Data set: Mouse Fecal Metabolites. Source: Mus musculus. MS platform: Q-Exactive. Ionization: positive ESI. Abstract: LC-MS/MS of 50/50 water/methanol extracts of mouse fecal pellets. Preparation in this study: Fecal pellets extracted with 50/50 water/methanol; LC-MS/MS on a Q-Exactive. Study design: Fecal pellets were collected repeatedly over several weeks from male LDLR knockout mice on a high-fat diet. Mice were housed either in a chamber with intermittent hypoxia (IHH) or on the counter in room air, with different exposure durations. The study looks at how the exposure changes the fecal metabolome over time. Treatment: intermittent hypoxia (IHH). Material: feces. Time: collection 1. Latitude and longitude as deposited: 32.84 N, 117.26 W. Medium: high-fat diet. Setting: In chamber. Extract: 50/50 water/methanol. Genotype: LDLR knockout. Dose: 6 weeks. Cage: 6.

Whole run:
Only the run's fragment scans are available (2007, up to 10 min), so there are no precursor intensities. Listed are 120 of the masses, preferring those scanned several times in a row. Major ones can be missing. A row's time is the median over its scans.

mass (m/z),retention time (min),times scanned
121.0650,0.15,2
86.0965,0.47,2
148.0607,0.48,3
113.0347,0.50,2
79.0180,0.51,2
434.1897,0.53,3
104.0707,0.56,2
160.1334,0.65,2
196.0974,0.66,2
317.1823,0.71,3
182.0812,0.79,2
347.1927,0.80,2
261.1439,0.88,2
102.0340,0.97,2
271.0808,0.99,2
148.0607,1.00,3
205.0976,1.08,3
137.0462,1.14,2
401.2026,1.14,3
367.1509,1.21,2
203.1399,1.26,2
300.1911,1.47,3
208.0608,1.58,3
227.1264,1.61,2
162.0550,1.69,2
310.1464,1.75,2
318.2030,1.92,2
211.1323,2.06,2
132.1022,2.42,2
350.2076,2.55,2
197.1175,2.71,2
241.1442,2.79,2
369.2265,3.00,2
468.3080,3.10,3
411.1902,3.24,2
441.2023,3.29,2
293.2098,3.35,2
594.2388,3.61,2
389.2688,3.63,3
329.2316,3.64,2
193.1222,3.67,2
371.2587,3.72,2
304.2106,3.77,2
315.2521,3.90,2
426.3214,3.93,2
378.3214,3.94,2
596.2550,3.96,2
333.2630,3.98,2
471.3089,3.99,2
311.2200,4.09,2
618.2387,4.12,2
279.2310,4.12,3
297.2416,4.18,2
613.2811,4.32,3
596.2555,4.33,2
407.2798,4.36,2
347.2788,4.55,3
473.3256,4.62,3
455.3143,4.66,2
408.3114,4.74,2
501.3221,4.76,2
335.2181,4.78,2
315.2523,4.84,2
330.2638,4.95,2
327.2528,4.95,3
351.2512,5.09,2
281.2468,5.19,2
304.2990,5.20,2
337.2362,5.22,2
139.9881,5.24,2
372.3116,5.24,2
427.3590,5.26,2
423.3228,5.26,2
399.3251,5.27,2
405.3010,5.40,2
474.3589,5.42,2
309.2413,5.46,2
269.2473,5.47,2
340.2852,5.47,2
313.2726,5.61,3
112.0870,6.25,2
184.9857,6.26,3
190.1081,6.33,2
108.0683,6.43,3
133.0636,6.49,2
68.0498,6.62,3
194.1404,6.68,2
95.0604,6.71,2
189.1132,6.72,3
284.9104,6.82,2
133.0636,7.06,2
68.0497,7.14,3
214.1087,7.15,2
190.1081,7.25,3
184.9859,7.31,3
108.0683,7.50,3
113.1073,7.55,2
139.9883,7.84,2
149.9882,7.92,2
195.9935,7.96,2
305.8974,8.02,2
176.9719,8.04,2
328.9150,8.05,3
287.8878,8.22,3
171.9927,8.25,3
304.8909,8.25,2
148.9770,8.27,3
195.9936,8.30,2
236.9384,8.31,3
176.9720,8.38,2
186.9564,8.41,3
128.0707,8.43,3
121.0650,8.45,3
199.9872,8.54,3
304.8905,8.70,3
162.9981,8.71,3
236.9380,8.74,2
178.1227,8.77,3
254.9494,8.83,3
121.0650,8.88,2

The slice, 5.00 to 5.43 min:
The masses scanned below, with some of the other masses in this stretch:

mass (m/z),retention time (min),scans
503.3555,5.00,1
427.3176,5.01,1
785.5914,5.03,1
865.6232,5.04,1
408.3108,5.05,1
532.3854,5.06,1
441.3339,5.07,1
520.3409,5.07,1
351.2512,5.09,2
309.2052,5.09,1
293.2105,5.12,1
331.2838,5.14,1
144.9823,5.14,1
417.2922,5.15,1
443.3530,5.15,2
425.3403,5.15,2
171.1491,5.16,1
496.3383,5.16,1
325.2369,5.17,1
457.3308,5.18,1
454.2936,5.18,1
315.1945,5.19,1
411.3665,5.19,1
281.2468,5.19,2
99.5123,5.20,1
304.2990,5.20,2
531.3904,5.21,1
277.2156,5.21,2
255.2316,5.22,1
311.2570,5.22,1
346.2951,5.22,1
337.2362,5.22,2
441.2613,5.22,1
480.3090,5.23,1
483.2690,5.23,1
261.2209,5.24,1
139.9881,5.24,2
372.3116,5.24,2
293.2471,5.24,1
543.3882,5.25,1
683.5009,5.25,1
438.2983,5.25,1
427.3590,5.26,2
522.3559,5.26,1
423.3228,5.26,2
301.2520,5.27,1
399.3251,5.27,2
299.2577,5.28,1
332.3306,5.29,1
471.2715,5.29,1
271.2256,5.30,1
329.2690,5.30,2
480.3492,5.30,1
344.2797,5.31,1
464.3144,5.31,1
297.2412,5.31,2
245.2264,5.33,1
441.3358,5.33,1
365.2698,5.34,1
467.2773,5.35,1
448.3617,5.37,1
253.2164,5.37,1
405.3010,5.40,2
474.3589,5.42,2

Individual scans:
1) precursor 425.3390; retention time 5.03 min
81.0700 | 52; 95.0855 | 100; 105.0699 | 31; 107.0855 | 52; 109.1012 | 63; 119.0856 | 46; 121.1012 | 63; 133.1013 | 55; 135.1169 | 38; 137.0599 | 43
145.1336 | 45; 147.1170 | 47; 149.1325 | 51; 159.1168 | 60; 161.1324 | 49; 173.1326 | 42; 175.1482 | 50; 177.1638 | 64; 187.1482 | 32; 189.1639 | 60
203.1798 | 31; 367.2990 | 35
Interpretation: Fragments with one fitting formula: 159.1168 C12H15+, 149.1325 C11H17+, 147.1170 C11H15+, 135.1169 C10H15+, 133.1013 C10H13+, 119.0856 C9H11+, 109.1012 C8H13+, 107.0855 C8H11+, 105.0699 C8H9+, 95.0855 C7H11+, 81.0700 C6H9+. Candidate ion formulas, none certain: C24H45N2O4+, score 0.28.

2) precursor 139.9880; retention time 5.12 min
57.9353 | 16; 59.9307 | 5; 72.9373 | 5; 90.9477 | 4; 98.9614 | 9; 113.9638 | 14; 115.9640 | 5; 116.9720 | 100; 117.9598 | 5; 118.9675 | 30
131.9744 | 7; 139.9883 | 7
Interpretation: Likely inorganic or metal-containing ion.

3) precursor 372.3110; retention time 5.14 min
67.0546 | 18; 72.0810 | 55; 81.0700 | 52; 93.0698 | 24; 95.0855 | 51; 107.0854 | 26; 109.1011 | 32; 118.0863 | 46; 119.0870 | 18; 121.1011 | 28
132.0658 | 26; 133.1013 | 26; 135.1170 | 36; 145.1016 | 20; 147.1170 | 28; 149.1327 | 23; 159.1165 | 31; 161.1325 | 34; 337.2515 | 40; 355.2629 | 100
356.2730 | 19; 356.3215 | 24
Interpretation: Ion formula C21H42NO4+; adduct and structure open.
Assigned peaks:
- 161.1325 = C12H17+
- 159.1165 = C12H15+
- 149.1327 = C11H17+
- 147.1170 = C11H15+
- 145.1016 = C11H13+
- 135.1170 = C10H15+
- 133.1013 = C10H13+
- 109.1011 = C8H13+
- 107.0854 = C8H11+
- 95.0855 = C7H11+
- 93.0698 = C7H9+
- 81.0700 = C6H9+
- 67.0546 = C5H7+

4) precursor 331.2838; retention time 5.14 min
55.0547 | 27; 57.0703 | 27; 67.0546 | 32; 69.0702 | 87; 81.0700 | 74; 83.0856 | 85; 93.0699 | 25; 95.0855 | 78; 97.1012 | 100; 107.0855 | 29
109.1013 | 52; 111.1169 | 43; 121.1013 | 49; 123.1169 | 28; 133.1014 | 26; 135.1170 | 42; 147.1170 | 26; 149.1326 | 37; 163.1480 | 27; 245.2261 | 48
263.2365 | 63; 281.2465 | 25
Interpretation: Ion C19H39O4+, likely [M+H]+ of C19H38O4; structure open. Likely class: Fatty Acyls.
Assigned peaks:
- 281.2465 = C18H33O2+
- 263.2365 = C18H31O+
- 245.2261 = C18H29+
- 163.1480 = C12H19+
- 149.1326 = C11H17+
- 147.1170 = C11H15+
- 135.1170 = C10H15+
- 133.1014 = C10H13+
- 123.1169 = C9H15+
- 111.1169 = C8H15+
- 109.1013 = C8H13+
- 107.0855 = C8H11+
- 97.1012 = C7H13+
- 95.0855 = C7H11+
- 93.0699 = C7H9+
- 83.0856 = C6H11+
- 81.0700 = C6H9+
- 69.0702 = C5H9+
- 67.0546 = C5H7+
- 57.0703 = C4H9+
- 55.0547 = C4H7+
Chance of each structure for C19H38O4 [M+H]+:
- methyl 9,18-dihydroxyoctadecanoate, COC(=O)CCCCCCCC(O)CCCCCCCCCO 18%
- methyl 10,18-dihydroxyoctadecanoate, COC(=O)CCCCCCCCC(O)CCCCCCCCO 16%
- methyl 9,10-dihydroxyoctadecanoate, CCCCCCCCC(O)C(O)CCCCCCCC(=O)OC 4%
- other 62%

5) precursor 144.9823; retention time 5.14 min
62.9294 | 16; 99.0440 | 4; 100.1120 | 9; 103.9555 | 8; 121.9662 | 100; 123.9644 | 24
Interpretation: Likely inorganic or metal-containing ion.

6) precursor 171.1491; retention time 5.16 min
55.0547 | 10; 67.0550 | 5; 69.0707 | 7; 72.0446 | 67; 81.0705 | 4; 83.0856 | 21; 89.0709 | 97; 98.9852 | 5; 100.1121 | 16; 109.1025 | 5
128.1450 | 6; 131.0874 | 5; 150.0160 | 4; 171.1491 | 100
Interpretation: [M+H]+ of C9H18N2O; best candidate, uncertain: 3-Cyclohexyl-1,1-dimethylurea, CN(C)C(=O)NC1CCCCC1.
Assigned peaks:
- 171.1491 = precursor
- 109.1025 = C8H13+ (CH6N2O lost)
- 100.1121 = C6H14N+ (C3H5NO lost)
- 89.0709 = C3H9N2O+ (C6H10 lost)
- 83.0856 = C6H11+ (C3H8N2O lost)
- 81.0705 = C6H9+ (C3H10N2O lost)
- 72.0446 = C3H6NO+ (C6H13N lost)
- 69.0707 = C5H9+ (C4H10N2O lost)
- 67.0550 = C5H7+ (C4H12N2O lost)
- 55.0547 = C4H7+ (C5H12N2O lost)
Chance of each structure for C9H18N2O [M+H]+:
- 3-Cyclohexyl-1,1-dimethylurea, CN(C)C(=O)NC1CCCCC1 63%
- other 37%

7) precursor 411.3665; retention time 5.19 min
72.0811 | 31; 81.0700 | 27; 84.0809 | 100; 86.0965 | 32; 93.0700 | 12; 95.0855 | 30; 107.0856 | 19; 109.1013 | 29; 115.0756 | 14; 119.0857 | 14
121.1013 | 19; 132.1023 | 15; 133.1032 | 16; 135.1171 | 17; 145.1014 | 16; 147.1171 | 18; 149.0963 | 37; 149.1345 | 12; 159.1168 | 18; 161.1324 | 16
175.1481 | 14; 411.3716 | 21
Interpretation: Fragments with one fitting formula: 161.1324 C12H17+, 159.1168 C12H15+, 147.1171 C11H15+, 145.1014 C11H13+, 135.1171 C10H15+, 119.0857 C9H11+, 109.1013 C8H13+, 107.0856 C8H11+, 95.0855 C7H11+, 93.0700 C7H9+, 86.0965 C5H12N+, 84.0809 C5H10N+, 81.0700 C6H9+, 72.0811 C4H10N+. Possible markers: 86.0965 (leucine or isoleucine immonium), 84.0809 (lysine or pipecolate immonium).

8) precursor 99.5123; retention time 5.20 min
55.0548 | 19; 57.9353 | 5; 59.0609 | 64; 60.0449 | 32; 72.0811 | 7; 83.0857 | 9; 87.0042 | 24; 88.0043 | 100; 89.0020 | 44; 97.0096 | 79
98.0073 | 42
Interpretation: No annotation.

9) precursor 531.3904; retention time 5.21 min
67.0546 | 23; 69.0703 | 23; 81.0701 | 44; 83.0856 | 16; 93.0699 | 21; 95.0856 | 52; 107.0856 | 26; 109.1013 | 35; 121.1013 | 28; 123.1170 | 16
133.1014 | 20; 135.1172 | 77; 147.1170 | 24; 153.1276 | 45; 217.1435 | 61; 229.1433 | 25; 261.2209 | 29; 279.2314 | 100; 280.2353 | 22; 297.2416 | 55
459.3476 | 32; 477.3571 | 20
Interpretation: Ion C29H55O8+, likely [M+H]+ of C29H54O8; structure open.
Assigned peaks:
- 477.3571 = C29H49O5+ (3 H2O lost)
- 459.3476 = C29H47O4+
- 297.2416 = C18H33O3+
- 279.2314 = C18H31O2+
- 261.2209 = C18H29O+
- 229.1433 = C12H21O4+
- 217.1435 = C11H21O4+
- 153.1276 = C10H17O+
- 147.1170 = C11H15+
- 135.1172 = C10H15+
- 133.1014 = C10H13+
- 123.1170 = C9H15+
- 109.1013 = C8H13+
- 107.0856 = C8H11+
- 95.0856 = C7H11+
- 93.0699 = C7H9+
- 83.0856 = C6H11+
- 81.0701 = C6H9+
- 69.0703 = C5H9+
- 67.0546 = C5H7+

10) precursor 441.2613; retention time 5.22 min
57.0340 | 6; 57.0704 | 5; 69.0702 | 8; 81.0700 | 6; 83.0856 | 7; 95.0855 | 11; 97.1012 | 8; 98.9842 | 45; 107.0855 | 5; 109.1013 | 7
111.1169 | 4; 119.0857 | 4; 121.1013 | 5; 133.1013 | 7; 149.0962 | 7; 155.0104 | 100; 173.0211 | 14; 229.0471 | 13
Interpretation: A weak lead: LPG O-14:1, C20H41O8P, [M+H]+.
Assigned peaks:
- 229.0471 = C6H14O7P+
- 173.0211 = C3H10O6P+
- 155.0104 = C3H8O5P+
- 149.0962 = C10H13O+
- 133.1013 = C10H13+
- 119.0857 = C9H11+
- 111.1169 = C8H15+
- 109.1013 = C8H13+
- 107.0855 = C8H11+
- 98.9842 = H4O4P+
- 97.1012 = C7H13+
- 95.0855 = C7H11+
- 83.0856 = C6H11+
- 81.0700 = C6H9+
- 69.0702 = C5H9+
- 57.0704 = C4H9+
- 57.0340 = C3H5O+

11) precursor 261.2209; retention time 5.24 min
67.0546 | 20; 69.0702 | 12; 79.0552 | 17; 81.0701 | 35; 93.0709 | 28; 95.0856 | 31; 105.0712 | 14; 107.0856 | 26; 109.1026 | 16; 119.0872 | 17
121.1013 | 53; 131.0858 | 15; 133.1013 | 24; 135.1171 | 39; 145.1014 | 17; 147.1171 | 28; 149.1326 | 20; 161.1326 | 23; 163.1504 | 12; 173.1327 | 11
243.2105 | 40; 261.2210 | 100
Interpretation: Ion formula C18H29O+; adduct and structure open.
Assigned peaks:
- 261.2210 = precursor
- 243.2105 = C18H27+ (H2O lost)
- 173.1327 = C13H17+ (C5H12O lost)
- 161.1326 = C12H17+ (C6H12O lost)
- 149.1326 = C11H17+ (C7H12O lost)
- 147.1171 = C11H15+ (C7H14O lost)
- 145.1014 = C11H13+ (C7H16O lost)
- 135.1171 = C10H15+ (C8H14O lost)
- 133.1013 = C10H13+ (C8H16O lost)
- 131.0858 = C10H11+ (C8H18O lost)
- 109.1026 = C8H13+ (C10H16O lost)
- 107.0856 = C8H11+ (C10H18O lost)
- 105.0712 = C8H9+ (C10H20O lost)
- 95.0856 = C7H11+ (C11H18O lost)
- 93.0709 = C7H9+ (C11H20O lost)
- 81.0701 = C6H9+ (C12H20O lost)
- 79.0552 = C6H7+ (C12H22O lost)
- 69.0702 = C5H9+ (C13H20O lost)
- 67.0546 = C5H7+ (C13H22O lost)

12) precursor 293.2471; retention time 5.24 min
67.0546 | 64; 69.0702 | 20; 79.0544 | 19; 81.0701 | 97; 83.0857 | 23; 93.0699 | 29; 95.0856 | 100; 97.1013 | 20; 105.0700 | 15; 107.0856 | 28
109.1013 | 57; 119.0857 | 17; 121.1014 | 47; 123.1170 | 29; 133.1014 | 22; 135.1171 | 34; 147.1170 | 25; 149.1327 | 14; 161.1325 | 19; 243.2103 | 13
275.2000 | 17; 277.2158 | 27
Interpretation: A weak lead: FA 18:3 methyl ester, C19H32O2, [M+H]+.
Assigned peaks:
- 277.2158 = C18H29O2+ (CH4 lost)
- 243.2103 = C18H27+
- 161.1325 = C12H17+ (C7H16O2 lost)
- 149.1327 = C11H17+ (C8H16O2 lost)
- 147.1170 = C11H15+ (C8H18O2 lost)
- 135.1171 = C10H15+ (C9H18O2 lost)
- 133.1014 = C10H13+ (C9H20O2 lost)
- 123.1170 = C9H15+ (C10H18O2 lost)
- 119.0857 = C9H11+ (C10H22O2 lost)
- 109.1013 = C8H13+ (C11H20O2 lost)
- 107.0856 = C8H11+ (C11H22O2 lost)
- 105.0700 = C8H9+ (C11H24O2 lost)
- 97.1013 = C7H13+ (C12H20O2 lost)
- 95.0856 = C7H11+ (C12H22O2 lost)
- 93.0699 = C7H9+
- 83.0857 = C6H11+
- 81.0701 = C6H9+
- 79.0544 = C6H7+
- 69.0702 = C5H9+
- 67.0546 = C5H7+

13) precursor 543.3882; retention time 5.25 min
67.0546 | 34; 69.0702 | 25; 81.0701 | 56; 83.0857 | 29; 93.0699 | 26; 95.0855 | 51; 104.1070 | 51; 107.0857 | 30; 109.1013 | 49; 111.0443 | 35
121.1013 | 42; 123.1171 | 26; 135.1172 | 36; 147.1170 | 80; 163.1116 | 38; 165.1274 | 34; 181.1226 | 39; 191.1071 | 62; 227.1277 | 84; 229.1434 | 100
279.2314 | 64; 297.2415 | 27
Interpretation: Fragments with one fitting formula: 147.1170 C11H15+, 135.1172 C10H15+, 123.1171 C9H15+, 109.1013 C8H13+, 107.0857 C8H11+, 104.1070 C5H14NO+, 95.0855 C7H11+, 93.0699 C7H9+, 83.0857 C6H11+, 81.0701 C6H9+, 69.0702 C5H9+, 67.0546 C5H7+. Possible markers: 104.1070 (choline).

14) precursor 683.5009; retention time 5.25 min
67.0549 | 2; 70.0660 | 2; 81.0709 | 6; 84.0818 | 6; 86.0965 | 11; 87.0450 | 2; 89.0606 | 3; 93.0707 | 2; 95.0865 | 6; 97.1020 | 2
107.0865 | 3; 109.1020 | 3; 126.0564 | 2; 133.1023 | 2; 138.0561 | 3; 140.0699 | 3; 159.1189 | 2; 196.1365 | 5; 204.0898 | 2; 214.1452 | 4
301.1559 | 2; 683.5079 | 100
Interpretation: Fragments with one fitting formula: 138.0561 C7H8NO2+, 133.1023 C10H13+, 126.0564 C6H8NO2+, 109.1020 C8H13+, 107.0865 C8H11+, 97.1020 C7H13+, 95.0865 C7H11+, 93.0707 C7H9+, 89.0606 C4H9O2+, 87.0450 C4H7O2+, 86.0965 C5H12N+, 84.0818 C5H10N+, 81.0709 C6H9+, 70.0660 C4H8N+, 67.0549 C5H7+. Possible markers: 89.0606 (polyethylene glycol unit), 86.0965 (leucine or isoleucine immonium), 84.0818 (lysine or pipecolate immonium).

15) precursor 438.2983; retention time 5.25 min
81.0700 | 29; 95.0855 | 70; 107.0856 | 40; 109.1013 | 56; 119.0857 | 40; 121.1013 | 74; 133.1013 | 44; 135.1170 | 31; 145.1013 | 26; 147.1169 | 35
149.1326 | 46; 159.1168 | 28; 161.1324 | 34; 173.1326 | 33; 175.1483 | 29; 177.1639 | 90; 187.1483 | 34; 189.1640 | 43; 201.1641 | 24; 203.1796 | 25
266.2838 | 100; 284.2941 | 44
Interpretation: Ion formula probably C28H40NO3+.
Assigned peaks:
- 203.1796 = C15H23+
- 201.1641 = C15H21+
- 189.1640 = C14H21+
- 187.1483 = C14H19+
- 177.1639 = C13H21+
- 175.1483 = C13H19+
- 173.1326 = C13H17+
- 161.1324 = C12H17+
- 159.1168 = C12H15+
- 149.1326 = C11H17+
- 147.1169 = C11H15+
- 145.1013 = C11H13+
- 135.1170 = C10H15+
- 133.1013 = C10H13+
- 119.0857 = C9H11+
- 109.1013 = C8H13+
- 107.0856 = C8H11+
- 95.0855 = C7H11+
- 81.0700 = C6H9+

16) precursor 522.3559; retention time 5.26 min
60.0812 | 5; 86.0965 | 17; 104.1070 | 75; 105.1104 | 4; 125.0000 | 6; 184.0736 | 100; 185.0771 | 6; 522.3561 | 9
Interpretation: Fragments are those of a lysophosphatidylcholine. Mass fits LPC 18:1, C26H52NO7P, as [M+H]+. Double-bond position and branching are not determined.
Assigned peaks:
- 522.3561 = precursor
- 184.0736 = C5H15NO4P+
- 125.0000 = C2H6O4P+
- 104.1070 = C5H14NO+
- 86.0965 = C5H12N+
- 60.0812 = C3H10N+

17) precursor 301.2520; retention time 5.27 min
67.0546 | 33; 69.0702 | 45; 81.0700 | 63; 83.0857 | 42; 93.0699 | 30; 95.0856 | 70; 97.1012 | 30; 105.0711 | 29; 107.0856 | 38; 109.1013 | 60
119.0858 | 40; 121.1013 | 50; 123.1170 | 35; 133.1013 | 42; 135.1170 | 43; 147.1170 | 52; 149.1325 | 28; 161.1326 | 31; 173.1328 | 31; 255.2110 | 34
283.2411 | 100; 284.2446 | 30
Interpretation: Ion formula probably C21H33O+.
Assigned peaks:
- 283.2411 = C21H31+ (H2O lost)
- 255.2110 = C19H27+ (C2H6O lost)
- 173.1328 = C13H17+ (C8H16O lost)
- 161.1326 = C12H17+ (C9H16O lost)
- 149.1325 = C11H17+ (C10H16O lost)
- 147.1170 = C11H15+ (C10H18O lost)
- 135.1170 = C10H15+ (C11H18O lost)
- 133.1013 = C10H13+ (C11H20O lost)
- 123.1170 = C9H15+ (C12H18O lost)
- 119.0858 = C9H11+ (C12H22O lost)
- 109.1013 = C8H13+ (C13H20O lost)
- 107.0856 = C8H11+ (C13H22O lost)
- 105.0711 = C8H9+ (C13H24O lost)
- 97.1012 = C7H13+
- 95.0856 = C7H11+
- 93.0699 = C7H9+
- 83.0857 = C6H11+
- 81.0700 = C6H9+
- 69.0702 = C5H9+
- 67.0546 = C5H7+

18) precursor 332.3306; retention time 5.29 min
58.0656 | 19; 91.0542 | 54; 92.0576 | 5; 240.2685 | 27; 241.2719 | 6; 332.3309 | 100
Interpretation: Benzyl-dimethyl-tetradecylammonium, CCCCCCCCCCCCCC[N+](C)(C)Cc1ccccc1 or a close isomer (C23H42N, [M]+). Likely class: Benzene and substituted derivatives.
Assigned peaks:
- 332.3309 = precursor
- 240.2685 = C16H34N+ (C7H8 lost)
- 91.0542 = C7H7+
- 58.0656 = C3H8N+

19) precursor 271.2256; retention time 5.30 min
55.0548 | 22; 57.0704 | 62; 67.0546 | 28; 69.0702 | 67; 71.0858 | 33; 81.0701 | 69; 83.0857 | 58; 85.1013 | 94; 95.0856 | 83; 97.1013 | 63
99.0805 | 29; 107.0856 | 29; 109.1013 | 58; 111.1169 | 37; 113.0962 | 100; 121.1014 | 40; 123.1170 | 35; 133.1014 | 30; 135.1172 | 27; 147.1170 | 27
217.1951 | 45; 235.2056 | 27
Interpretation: Mass differences fit 2 H2O to 235.2056, 3 H2O to 217.1951. Fragments with one fitting formula: 123.1170 C9H15+, 111.1169 C8H15+, 109.1013 C8H13+, 97.1013 C7H13+, 95.0856 C7H11+, 85.1013 C6H13+, 83.0857 C6H11+, 81.0701 C6H9+, 71.0858 C5H11+, 69.0702 C5H9+, 67.0546 C5H7+, 57.0704 C4H9+, 55.0548 C4H7+.

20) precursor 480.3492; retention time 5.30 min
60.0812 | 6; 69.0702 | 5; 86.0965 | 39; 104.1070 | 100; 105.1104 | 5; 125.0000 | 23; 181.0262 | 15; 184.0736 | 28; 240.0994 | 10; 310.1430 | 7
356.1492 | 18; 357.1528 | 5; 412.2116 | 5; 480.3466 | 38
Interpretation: Ion formula probably C24H51NO6P+. This scan alone may not settle the call.
Assigned peaks:
- 480.3466 = precursor
- 310.1430 = C12H25NO6P+ (C12H26 lost)
- 240.0994 = C8H19NO5P+
- 184.0736 = C5H15NO4P+
- 181.0262 = C5H10O5P+
- 125.0000 = C2H6O4P+
- 104.1070 = C5H14NO+
- 86.0965 = C5H12N+
- 69.0702 = C5H9+
- 60.0812 = C3H10N+

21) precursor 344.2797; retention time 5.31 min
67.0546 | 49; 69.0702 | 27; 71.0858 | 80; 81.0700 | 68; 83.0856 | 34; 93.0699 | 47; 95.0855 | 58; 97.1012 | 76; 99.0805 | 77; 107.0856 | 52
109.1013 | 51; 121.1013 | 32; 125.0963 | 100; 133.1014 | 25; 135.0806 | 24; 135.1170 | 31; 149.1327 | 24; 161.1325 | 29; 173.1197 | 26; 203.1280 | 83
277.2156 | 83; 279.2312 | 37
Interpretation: Ion formula C19H38NO4+; adduct and structure open. Likely class: Fatty Acyls.
Assigned peaks:
- 279.2312 = C18H31O2+
- 277.2156 = C18H29O2+
- 203.1280 = C10H19O4+ (C9H19N lost)
- 161.1325 = C12H17+
- 149.1327 = C11H17+
- 135.1170 = C10H15+
- 135.0806 = C9H11O+
- 133.1014 = C10H13+
- 125.0963 = C8H13O+
- 109.1013 = C8H13+
- 107.0856 = C8H11+
- 99.0805 = C6H11O+
- 97.1012 = C7H13+
- 95.0855 = C7H11+
- 93.0699 = C7H9+
- 83.0856 = C6H11+
- 81.0700 = C6H9+
- 71.0858 = C5H11+
- 69.0702 = C5H9+
- 67.0546 = C5H7+

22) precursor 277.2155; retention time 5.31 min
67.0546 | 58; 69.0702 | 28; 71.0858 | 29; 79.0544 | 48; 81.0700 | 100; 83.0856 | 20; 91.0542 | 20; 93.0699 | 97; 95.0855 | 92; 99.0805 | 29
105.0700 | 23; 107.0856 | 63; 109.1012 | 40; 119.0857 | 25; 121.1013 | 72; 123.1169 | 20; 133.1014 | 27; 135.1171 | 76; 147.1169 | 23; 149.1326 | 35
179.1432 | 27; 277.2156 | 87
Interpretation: Ion formula C18H29O2+; adduct and structure open.
Assigned peaks:
- 277.2156 = precursor
- 179.1432 = C12H19O+ (C6H10O lost)
- 149.1326 = C11H17+ (C7H12O2 lost)
- 147.1169 = C11H15+ (C7H14O2 lost)
- 135.1171 = C10H15+ (C8H14O2 lost)
- 133.1014 = C10H13+ (C8H16O2 lost)
- 123.1169 = C9H15+ (C9H14O2 lost)
- 119.0857 = C9H11+ (C9H18O2 lost)
- 109.1012 = C8H13+ (C10H16O2 lost)
- 107.0856 = C8H11+ (C10H18O2 lost)
- 105.0700 = C8H9+ (C10H20O2 lost)
- 99.0805 = C6H11O+ (C12H18O lost)
- 95.0855 = C7H11+ (C11H18O2 lost)
- 93.0699 = C7H9+ (C11H20O2 lost)
- 91.0542 = C7H7+ (C11H22O2 lost)
- 83.0856 = C6H11+ (C12H18O2 lost)
- 81.0700 = C6H9+ (C12H20O2 lost)
- 79.0544 = C6H7+ (C12H22O2 lost)
- 71.0858 = C5H11+
- 69.0702 = C5H9+
- 67.0546 = C5H7+

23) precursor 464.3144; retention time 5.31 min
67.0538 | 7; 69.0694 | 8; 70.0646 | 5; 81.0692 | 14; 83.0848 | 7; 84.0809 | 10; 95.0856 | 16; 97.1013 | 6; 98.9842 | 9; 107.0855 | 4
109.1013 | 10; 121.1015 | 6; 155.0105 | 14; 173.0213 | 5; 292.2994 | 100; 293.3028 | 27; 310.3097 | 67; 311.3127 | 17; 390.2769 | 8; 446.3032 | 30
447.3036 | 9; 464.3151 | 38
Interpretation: Ion C23H47NO6P+, likely [M+H]+ of C23H46NO6P; structure open.
Assigned peaks:
- 464.3151 = precursor
- 446.3032 = C23H45NO5P+ (H2O lost)
- 390.2769 = C20H41NO4P+ (C3H6O2 lost)
- 310.3097 = C20H40NO+ (C3H7O5P lost)
- 292.2994 = C20H38N+ (C3H9O6P lost)
- 173.0213 = C3H10O6P+
- 155.0105 = C3H8O5P+
- 109.1013 = C8H13+
- 107.0855 = C8H11+
- 98.9842 = H4O4P+
- 97.1013 = C7H13+
- 95.0856 = C7H11+
- 84.0809 = C5H10N+
- 83.0848 = C6H11+
- 81.0692 = C6H9+
- 70.0646 = C4H8N+
- 69.0694 = C5H9+
- 67.0538 = C5H7+
Chance of each structure for C23H46NO6P [M+H]+:
- CCCCCC=CCC=CCCCCCCCCNCCOP(=O)(O)OCC(O)CO (in silico) 13%
- other 87%

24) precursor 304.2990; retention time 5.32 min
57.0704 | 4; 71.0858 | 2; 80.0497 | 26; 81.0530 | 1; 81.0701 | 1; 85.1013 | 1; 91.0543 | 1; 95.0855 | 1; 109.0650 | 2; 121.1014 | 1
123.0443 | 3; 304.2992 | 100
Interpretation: [M]+ of C21H38N; probably Cetylpyridinium, CCCCCCCCCCCCCCCC[n+]1ccccc1 or a near isomer. This scan alone may not settle the call.
Assigned peaks:
- 304.2992 = precursor
- 95.0855 = C7H11+
- 91.0543 = C7H7+
- 85.1013 = C6H13+
- 81.0701 = C6H9+
- 80.0497 = C5H6N+
- 71.0858 = C5H11+
- 57.0704 = C4H9+

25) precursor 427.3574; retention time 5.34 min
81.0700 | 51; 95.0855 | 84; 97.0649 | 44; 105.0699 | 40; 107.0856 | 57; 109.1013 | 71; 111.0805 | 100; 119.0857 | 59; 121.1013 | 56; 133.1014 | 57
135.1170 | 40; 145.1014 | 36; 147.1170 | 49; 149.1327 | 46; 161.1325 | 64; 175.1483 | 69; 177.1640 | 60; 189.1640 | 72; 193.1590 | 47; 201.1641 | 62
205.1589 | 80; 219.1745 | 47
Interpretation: Ion formula C29H47O2+; adduct and structure open. Likely class: Prenol lipids.
Assigned peaks:
- 219.1745 = C15H23O+
- 205.1589 = C14H21O+
- 201.1641 = C15H21+
- 193.1590 = C13H21O+
- 189.1640 = C14H21+
- 177.1640 = C13H21+
- 175.1483 = C13H19+
- 161.1325 = C12H17+
- 149.1327 = C11H17+
- 147.1170 = C11H15+
- 145.1014 = C11H13+
- 135.1170 = C10H15+
- 133.1014 = C10H13+
- 119.0857 = C9H11+
- 111.0805 = C7H11O+
- 109.1013 = C8H13+
- 107.0856 = C8H11+
- 105.0699 = C8H9+
- 97.0649 = C6H9O+
- 95.0855 = C7H11+
- 81.0700 = C6H9+

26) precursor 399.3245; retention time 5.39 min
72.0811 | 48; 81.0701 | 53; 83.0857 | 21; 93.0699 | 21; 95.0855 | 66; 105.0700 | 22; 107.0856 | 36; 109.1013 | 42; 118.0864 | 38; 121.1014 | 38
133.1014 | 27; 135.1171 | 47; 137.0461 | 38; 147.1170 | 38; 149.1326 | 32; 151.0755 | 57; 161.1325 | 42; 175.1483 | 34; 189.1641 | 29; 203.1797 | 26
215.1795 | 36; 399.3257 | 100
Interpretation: Ion formula C27H43O2+; adduct and structure open.
Assigned peaks:
- 399.3257 = precursor
- 215.1795 = C16H23+ (C11H20O2 lost)
- 203.1797 = C15H23+ (C12H20O2 lost)
- 189.1641 = C14H21+
- 175.1483 = C13H19+
- 161.1325 = C12H17+
- 151.0755 = C9H11O2+
- 149.1326 = C11H17+
- 147.1170 = C11H15+
- 135.1171 = C10H15+
- 133.1014 = C10H13+
- 109.1013 = C8H13+
- 107.0856 = C8H11+
- 105.0700 = C8H9+
- 95.0855 = C7H11+
- 93.0699 = C7H9+
- 83.0857 = C6H11+
- 81.0701 = C6H9+
Chance of each structure:
- 3-hydroxy-5-cholestenoic acid, CC(CCCC(C)C1CCC2C3CC=C4CC(O)CCC4(C)C3CCC12C)C(=O)O as [M+H-H2O]+ 11%
- 3beta,7beta-Dihydroxy-5beta-cholestan-26-oic acid, CC(CCCC(C)C1CCC2C3C(O)CC4CC(O)CCC4(C)C3CCC12C)C(=O)O as [M+H-2H2O]+ 8%
- CC(CCC(O)C(C)C(=O)O)C1CCC2C3CCC4CC(O)CCC4(C)C3CCC12C as [M+H-2H2O]+ 3%
- other 78%

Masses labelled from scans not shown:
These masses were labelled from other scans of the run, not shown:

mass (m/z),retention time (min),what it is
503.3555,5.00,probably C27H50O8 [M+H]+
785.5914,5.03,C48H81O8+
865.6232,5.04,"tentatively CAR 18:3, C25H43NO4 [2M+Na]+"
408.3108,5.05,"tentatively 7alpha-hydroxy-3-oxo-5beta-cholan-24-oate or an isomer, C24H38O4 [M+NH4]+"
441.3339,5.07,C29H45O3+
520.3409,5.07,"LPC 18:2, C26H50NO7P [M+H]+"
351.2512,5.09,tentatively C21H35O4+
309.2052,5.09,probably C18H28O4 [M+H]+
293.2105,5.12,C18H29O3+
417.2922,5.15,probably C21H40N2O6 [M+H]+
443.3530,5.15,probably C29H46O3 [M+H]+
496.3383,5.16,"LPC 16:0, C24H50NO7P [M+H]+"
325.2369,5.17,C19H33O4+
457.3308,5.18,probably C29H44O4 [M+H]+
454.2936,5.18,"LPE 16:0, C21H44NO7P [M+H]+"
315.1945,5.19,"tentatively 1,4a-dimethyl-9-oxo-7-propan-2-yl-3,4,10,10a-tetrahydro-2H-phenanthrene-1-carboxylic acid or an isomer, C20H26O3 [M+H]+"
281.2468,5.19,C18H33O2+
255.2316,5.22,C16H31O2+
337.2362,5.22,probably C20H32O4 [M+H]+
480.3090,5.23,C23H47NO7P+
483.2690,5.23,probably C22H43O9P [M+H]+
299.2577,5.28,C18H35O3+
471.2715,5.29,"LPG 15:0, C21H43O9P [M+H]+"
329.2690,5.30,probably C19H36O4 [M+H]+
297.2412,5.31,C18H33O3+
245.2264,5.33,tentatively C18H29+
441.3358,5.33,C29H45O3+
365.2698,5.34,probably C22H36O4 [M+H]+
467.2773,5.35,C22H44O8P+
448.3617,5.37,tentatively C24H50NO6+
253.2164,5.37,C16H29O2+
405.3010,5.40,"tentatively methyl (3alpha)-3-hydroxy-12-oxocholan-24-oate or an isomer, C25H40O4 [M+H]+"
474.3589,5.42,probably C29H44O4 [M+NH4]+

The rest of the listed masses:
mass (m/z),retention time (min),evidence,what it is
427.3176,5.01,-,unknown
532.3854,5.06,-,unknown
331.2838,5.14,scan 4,probably C19H38O4 [M+H]+
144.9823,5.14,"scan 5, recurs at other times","probably an inorganic or metal-containing ion (perhaps background, or a peak's tail)"
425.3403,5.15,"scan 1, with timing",probably [M+H-H2O]+ of the molecule that gives 443.3530 (C29H46O3)
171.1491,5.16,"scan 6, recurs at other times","tentatively 3-Cyclohexyl-1,1-dimethylurea, C9H18N2O [M+H]+ (perhaps background, or a peak's tail)"
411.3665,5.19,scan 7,unknown
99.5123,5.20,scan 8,unknown
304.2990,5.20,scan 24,"likely Cetylpyridinium or an isomer, C21H38N [M]+, usually a lab contaminant"
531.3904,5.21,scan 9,probably C29H54O8 [M+H]+
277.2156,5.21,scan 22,C18H29O2+
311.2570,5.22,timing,probably [M+H-H2O]+ of the molecule that gives 329.2690 (C19H36O4)
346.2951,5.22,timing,probably [M+NH4]+ of the molecule that gives 329.2690 (C19H36O4)
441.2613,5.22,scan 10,"tentatively LPG O-14:1, C20H41O8P [M+H]+"
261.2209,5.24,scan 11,C18H29O+
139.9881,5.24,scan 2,probably an inorganic or metal-containing ion
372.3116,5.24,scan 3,C21H42NO4+
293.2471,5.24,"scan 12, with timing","tentatively FA 18:3 methyl ester, C19H32O2 [M+H]+, though it may just be [M+H-2H2O]+ of the molecule that gives 329.2690 (C19H36O4)"
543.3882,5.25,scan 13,unknown
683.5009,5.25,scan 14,unknown
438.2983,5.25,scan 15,tentatively C28H40NO3+
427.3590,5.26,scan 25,C29H47O2+
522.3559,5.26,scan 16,"LPC 18:1, C26H52NO7P [M+H]+"
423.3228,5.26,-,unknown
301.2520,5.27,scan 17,tentatively C21H33O+
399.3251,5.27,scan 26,C27H43O2+
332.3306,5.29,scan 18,"Benzyl-dimethyl-tetradecylammonium or an isomer, C23H42N [M]+, usually a lab contaminant"
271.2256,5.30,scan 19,unknown
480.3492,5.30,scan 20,tentatively C24H51NO6P+
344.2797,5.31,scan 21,C19H38NO4+
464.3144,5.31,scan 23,probably C23H46NO6P [M+H]+

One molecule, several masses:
- At 5.15 min, 2 masses probably come from one molecule, C29H46O3: 443.3530 [M+H]+ and 425.3403 [M+H-H2O]+.
- At 5.30 min, 3 masses probably come from one molecule, C19H36O4: 329.2690 [M+H]+, 346.2951 [M+NH4]+ and 311.2570 [M+H-H2O]+.